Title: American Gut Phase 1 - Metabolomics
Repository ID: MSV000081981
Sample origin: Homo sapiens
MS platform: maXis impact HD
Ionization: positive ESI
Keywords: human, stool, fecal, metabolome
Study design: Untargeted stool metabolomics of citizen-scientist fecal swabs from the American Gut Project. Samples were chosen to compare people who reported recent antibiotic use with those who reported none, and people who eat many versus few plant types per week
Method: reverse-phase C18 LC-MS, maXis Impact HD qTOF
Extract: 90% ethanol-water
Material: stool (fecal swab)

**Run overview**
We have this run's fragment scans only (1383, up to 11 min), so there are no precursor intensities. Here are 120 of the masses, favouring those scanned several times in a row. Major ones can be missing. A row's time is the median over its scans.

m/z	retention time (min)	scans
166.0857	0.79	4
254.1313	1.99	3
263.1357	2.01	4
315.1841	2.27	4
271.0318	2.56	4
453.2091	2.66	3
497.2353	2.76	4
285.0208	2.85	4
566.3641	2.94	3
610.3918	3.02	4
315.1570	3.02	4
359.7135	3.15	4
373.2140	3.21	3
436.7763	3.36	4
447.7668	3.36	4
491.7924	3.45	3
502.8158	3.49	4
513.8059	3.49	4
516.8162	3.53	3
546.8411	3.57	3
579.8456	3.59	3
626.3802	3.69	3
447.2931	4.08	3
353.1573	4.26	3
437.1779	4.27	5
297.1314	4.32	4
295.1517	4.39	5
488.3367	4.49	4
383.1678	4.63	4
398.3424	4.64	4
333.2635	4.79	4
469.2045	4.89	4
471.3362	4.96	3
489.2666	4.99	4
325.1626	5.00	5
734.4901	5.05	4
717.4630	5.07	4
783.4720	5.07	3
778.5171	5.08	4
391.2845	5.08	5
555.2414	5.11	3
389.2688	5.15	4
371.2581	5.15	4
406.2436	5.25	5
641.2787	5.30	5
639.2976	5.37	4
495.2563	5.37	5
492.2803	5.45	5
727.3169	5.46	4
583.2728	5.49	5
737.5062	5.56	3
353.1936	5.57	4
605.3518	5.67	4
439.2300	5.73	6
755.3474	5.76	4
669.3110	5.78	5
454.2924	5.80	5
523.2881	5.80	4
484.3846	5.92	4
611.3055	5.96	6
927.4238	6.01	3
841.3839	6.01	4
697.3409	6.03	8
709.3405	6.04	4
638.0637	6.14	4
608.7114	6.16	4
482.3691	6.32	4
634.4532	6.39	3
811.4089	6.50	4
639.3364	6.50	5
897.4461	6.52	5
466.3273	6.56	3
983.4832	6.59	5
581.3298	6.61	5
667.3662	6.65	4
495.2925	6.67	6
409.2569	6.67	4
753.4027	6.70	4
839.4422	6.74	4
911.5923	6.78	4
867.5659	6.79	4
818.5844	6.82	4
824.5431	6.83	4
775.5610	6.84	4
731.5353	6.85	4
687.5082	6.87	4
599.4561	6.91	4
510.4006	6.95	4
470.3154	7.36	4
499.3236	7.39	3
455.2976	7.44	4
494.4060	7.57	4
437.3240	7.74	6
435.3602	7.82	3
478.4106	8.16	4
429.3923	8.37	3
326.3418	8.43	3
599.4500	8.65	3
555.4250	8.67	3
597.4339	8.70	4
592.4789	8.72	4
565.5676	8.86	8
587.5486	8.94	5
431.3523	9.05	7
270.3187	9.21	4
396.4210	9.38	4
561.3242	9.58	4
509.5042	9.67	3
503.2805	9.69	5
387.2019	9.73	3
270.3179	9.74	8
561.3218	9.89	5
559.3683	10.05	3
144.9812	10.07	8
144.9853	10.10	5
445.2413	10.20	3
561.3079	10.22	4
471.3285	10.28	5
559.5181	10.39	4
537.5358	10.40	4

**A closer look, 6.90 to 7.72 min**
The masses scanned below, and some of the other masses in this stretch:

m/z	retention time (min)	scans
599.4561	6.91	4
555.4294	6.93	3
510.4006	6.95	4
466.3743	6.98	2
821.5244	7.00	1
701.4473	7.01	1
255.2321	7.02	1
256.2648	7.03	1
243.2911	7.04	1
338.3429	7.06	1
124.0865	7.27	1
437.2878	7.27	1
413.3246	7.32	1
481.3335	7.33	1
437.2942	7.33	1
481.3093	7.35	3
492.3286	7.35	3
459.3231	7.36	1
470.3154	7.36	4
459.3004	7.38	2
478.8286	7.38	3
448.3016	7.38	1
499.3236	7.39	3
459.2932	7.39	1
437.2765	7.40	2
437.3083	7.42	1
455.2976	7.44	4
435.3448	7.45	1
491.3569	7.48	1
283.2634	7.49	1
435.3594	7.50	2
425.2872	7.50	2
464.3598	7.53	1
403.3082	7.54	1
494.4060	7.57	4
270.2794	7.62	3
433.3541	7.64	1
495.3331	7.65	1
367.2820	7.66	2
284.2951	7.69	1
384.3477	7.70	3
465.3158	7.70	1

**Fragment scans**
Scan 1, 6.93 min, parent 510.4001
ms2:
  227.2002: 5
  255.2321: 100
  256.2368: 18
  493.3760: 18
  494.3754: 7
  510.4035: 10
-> Tentatively CCCCCCCCCCCCCC(=O)OCCOCCOCCOCCOCCOCCO or a related isomer (C26H52O8, [M+NH4]+). (p = 0.60). Class: Fatty Acyls.
Peak assignments: 227.2002 C14H27O2+ | 255.2321 C16H31O2+ | 510.4035 precursor

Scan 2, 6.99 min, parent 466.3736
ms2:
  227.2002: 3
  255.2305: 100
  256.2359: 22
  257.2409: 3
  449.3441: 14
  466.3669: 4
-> Tentatively CCCCCCCCCCCCCC(=O)OCCOCCOCCOCCOCCO or a related isomer (C24H48O7, [M+NH4]+). (p = 0.66).
Peak assignments: 255.2305 C16H31O2+ | 449.3441 C24H49O7+ (loss of NH3)

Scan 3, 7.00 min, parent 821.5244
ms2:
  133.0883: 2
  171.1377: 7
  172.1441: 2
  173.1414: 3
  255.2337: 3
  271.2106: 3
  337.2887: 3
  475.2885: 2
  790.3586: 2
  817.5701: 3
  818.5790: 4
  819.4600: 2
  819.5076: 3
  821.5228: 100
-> Tentative composition C40H78NaO15+. A better scan would help confirm this.

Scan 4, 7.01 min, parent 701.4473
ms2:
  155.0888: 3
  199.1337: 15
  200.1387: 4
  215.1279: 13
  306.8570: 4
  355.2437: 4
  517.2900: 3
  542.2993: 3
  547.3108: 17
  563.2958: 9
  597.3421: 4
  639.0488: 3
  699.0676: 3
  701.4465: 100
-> Tentative composition C35H66NaO12+. This ion alone may not settle the call. (p = 0.66).
Peak assignments: 199.1337 C11H19O3+ | 215.1279 C11H19O4+ | 355.2437 C18H36NaO5+ | 701.4465 precursor

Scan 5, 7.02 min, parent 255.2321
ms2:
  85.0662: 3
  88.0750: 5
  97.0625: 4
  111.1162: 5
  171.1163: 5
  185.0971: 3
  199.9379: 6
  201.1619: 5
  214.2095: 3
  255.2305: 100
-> Tentative composition C16H31O2+.

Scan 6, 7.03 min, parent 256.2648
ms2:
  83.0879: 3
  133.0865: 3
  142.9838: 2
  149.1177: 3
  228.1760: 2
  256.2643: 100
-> Composition C16H34NO+; not identified further. A better scan would help confirm this.

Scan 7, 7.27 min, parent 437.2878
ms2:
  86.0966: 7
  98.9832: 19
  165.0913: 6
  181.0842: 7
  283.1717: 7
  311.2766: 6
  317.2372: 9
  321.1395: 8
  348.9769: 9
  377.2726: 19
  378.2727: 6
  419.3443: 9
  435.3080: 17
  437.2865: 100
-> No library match. No formula scored well. By mass alone: 86.0966 C5H12N+.

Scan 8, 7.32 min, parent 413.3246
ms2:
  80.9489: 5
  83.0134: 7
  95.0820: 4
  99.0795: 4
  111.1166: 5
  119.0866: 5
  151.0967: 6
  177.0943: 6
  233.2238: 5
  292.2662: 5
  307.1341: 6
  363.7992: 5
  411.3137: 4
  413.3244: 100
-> Tentative composition C24H45O5+. A better scan would help confirm this.

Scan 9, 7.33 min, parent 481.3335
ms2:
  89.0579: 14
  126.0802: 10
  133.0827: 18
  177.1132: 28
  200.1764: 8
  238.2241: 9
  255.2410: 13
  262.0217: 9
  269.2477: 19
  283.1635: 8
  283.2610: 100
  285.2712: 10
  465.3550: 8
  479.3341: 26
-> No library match. No formula scored well.

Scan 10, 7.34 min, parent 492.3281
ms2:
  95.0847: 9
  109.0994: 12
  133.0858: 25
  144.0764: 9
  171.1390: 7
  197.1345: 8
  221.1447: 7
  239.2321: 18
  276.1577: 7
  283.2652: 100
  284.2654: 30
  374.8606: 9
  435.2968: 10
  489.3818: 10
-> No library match. No formula scored well. By mass alone: 95.0847 C7H11+.

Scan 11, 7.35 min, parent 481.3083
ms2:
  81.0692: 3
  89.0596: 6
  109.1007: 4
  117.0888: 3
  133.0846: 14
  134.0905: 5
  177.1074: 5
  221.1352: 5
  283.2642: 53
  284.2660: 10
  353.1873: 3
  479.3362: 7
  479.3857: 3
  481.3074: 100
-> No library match. No formula scored well. By mass alone: 109.1007 C8H13+, 89.0596 C4H9O2+, 81.0692 C6H9+.

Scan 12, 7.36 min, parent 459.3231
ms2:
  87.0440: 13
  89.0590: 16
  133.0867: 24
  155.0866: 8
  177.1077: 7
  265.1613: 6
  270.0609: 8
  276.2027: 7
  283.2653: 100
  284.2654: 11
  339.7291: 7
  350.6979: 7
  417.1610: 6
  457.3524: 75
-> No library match. No formula scored well. By mass alone: 89.0590 C4H9O2+, 87.0440 C4H7O2+.

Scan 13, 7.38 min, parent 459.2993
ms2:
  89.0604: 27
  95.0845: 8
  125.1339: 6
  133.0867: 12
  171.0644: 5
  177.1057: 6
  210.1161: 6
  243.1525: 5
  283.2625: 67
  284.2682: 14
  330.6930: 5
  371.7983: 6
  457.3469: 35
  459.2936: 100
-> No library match. No formula scored well. By mass alone: 95.0845 C7H11+, 89.0604 C4H9O2+.

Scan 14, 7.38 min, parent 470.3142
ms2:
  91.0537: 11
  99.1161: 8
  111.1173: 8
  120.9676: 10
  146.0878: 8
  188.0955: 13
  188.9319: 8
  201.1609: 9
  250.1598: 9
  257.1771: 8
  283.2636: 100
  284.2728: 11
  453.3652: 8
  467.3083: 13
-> Tentative composition C25H44NO7+. A better scan would help confirm this. (p = 0.65).
Peak assignments: 91.0537 C7H7+ | 99.1161 C7H15+ | 111.1173 C8H15+ | 250.1598 C18H20N+ | 283.2636 C18H35O2+

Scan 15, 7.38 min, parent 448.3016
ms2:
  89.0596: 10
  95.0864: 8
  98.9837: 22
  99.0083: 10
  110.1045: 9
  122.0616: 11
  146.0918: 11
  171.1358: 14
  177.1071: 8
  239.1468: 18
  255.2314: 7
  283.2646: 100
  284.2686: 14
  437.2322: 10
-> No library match. No formula scored well. By mass alone: 146.0918 C5H12N3O2+, 99.0083 C4H3O3+, 89.0596 C4H9O2+.

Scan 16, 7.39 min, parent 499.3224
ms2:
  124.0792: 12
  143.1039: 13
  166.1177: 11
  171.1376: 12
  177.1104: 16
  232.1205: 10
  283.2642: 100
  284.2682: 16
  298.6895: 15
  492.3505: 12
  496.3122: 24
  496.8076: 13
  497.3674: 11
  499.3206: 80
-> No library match. No formula scored well.

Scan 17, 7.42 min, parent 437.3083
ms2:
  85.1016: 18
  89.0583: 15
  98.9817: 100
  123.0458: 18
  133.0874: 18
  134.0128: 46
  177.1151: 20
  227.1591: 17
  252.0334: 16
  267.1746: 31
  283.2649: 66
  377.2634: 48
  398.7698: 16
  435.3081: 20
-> Tentative composition C22H45O8+. A better scan would help confirm this.

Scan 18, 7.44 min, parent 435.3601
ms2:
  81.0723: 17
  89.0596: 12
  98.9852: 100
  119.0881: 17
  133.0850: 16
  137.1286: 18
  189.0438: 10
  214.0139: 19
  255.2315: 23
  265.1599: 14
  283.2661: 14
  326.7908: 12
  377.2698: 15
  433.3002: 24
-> Tentative composition C24H52O4P+.

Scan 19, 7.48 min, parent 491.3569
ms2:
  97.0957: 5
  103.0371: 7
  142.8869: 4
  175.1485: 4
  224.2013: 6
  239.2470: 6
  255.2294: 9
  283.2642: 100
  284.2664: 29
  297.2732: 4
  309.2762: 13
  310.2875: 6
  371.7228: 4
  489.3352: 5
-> Tentatively CCCCCCCCCCCCCCCC(=O)OCCOCCOCCOCCOCC(=O)O or a related isomer (C26H50O8, [M+H]+). A better scan would help confirm this. (p = 0.67).
Peak assignments: 175.1485 C13H19+ | 283.2642 C18H35O2+

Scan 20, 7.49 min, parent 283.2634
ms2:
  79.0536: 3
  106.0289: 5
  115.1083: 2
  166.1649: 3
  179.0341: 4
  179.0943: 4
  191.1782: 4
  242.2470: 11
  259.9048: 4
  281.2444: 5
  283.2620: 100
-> Composition C18H35O2+; not identified further. A better scan would help confirm this.

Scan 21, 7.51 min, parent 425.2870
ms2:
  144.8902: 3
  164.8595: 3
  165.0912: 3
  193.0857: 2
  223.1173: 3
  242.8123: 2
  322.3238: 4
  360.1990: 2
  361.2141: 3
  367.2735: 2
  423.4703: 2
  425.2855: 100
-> Tentative composition C22H42NaO6+. A better scan would help confirm this.

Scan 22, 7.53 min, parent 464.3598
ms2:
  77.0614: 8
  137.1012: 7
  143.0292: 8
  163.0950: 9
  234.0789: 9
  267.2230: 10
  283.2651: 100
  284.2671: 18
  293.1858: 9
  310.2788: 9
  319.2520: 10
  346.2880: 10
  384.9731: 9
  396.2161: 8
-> Tentative composition C24H50NO7+. A better scan would help confirm this.

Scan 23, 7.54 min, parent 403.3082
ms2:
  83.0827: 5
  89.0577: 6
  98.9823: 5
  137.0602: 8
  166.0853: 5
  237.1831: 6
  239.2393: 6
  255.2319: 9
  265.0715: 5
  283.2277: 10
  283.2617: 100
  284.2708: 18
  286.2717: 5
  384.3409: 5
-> Tentative composition C22H43O6+. A better scan would help confirm this. (p = 0.88).
Peak assignments: 137.0602 C8H9O2+ | 255.2319 C16H31O2+ | 283.2277 C17H31O3+ | 283.2617 C18H35O2+
Structure candidates for C22H42O6 [M+H]+, most likely first: Span 40, CCCCCCCCCCCCCCCC(=O)OCC(O)C1OCC(O)C1O 27% | 2-[2-(2-hexadecanoyloxyethoxy)ethoxy]acetic acid, CCCCCCCCCCCCCCCC(=O)OCCOCCOCC(=O)O 5% | none of these 68%

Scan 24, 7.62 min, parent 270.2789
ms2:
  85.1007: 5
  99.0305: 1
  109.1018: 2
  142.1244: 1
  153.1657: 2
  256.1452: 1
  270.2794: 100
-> Tentative composition C17H36NO+. (p = 0.80).
Peak assignments: 85.1007 C6H13+ | 109.1018 C8H13+ | 270.2794 precursor

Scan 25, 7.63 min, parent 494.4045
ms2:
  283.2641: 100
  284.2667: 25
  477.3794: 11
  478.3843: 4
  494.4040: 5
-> Composition C26H56NO7+; not identified further. Much of the strong signal is not assigned to this ion.

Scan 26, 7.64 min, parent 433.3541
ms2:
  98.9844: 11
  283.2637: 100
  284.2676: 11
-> Likely 2-[2-[2-(2-hydroxyethoxy)ethoxy]ethoxy]ethyl hexadecanoate, CCCCCCCCCCCCCCCC(=O)OCCOCCOCCOCCO or a close isomer (C24H48O6, [M+H]+). (p = 0.80).
Peak assignments: 283.2637 C18H35O2+

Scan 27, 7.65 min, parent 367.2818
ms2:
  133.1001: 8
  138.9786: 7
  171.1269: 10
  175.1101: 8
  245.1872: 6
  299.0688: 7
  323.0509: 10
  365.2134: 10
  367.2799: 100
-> Tentative composition C20H40NaO4+. A better scan would help confirm this.

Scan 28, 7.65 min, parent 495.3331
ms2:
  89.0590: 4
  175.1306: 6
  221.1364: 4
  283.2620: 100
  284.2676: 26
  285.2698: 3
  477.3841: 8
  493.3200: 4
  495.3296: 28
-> Tentative composition C28H47O7+. A better scan would help confirm this. (p = 0.74).
Peak assignments: 283.2620 C18H35O2+ | 495.3296 precursor

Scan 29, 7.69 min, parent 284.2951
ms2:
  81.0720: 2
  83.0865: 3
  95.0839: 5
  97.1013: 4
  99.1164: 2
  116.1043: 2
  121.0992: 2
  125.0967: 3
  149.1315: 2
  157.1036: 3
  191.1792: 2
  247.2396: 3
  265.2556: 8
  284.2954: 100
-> Tentative composition C18H38NO+.

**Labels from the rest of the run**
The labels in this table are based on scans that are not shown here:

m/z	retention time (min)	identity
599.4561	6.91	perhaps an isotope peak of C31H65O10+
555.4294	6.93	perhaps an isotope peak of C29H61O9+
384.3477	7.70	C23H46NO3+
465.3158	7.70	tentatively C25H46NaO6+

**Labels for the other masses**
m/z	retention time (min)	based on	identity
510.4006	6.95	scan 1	tentatively CCCCCCCCCCCCCC(=O)OCCOCCOCCOCCOCCOCCO or an isomer, C26H52O8 [M+NH4]+, usually a lab contaminant
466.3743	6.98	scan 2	tentatively CCCCCCCCCCCCCC(=O)OCCOCCOCCOCCOCCO or an isomer, C24H48O7 [M+NH4]+, usually a lab contaminant
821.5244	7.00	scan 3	tentatively C40H78NaO15+
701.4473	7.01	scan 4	tentatively C35H66NaO12+
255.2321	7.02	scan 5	tentatively C16H31O2+
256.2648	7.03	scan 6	probably C16H34NO+
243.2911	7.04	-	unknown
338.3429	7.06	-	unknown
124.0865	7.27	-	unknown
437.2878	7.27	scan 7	unknown
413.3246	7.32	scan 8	tentatively C24H45O5+
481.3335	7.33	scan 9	unknown
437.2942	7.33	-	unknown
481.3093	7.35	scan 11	unknown
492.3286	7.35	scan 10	unknown
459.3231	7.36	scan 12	unknown
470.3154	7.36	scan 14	tentatively C25H44NO7+
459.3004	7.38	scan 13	unknown
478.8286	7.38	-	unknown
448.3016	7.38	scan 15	unknown
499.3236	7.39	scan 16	unknown
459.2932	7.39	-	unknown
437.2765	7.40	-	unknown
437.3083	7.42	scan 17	tentatively C22H45O8+
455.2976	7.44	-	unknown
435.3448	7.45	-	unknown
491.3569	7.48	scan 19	tentatively CCCCCCCCCCCCCCCC(=O)OCCOCCOCCOCCOCC(=O)O or an isomer, C26H50O8 [M+H]+, usually a lab contaminant
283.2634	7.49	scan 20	probably C18H35O2+
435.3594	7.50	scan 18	tentatively C24H52O4P+
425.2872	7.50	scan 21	tentatively C22H42NaO6+
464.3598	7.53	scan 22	tentatively C24H50NO7+
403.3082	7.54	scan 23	tentatively C22H43O6+
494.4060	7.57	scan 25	probably C26H56NO7+ (the spectrum may be mixed)
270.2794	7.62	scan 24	tentatively C17H36NO+
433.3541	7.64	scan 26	likely 2-[2-[2-(2-hydroxyethoxy)ethoxy]ethoxy]ethyl hexadecanoate or an isomer, C24H48O6 [M+H]+, usually a lab contaminant
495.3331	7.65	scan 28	tentatively C28H47O7+
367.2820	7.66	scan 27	tentatively C20H40NaO4+
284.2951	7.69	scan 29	tentatively C18H38NO+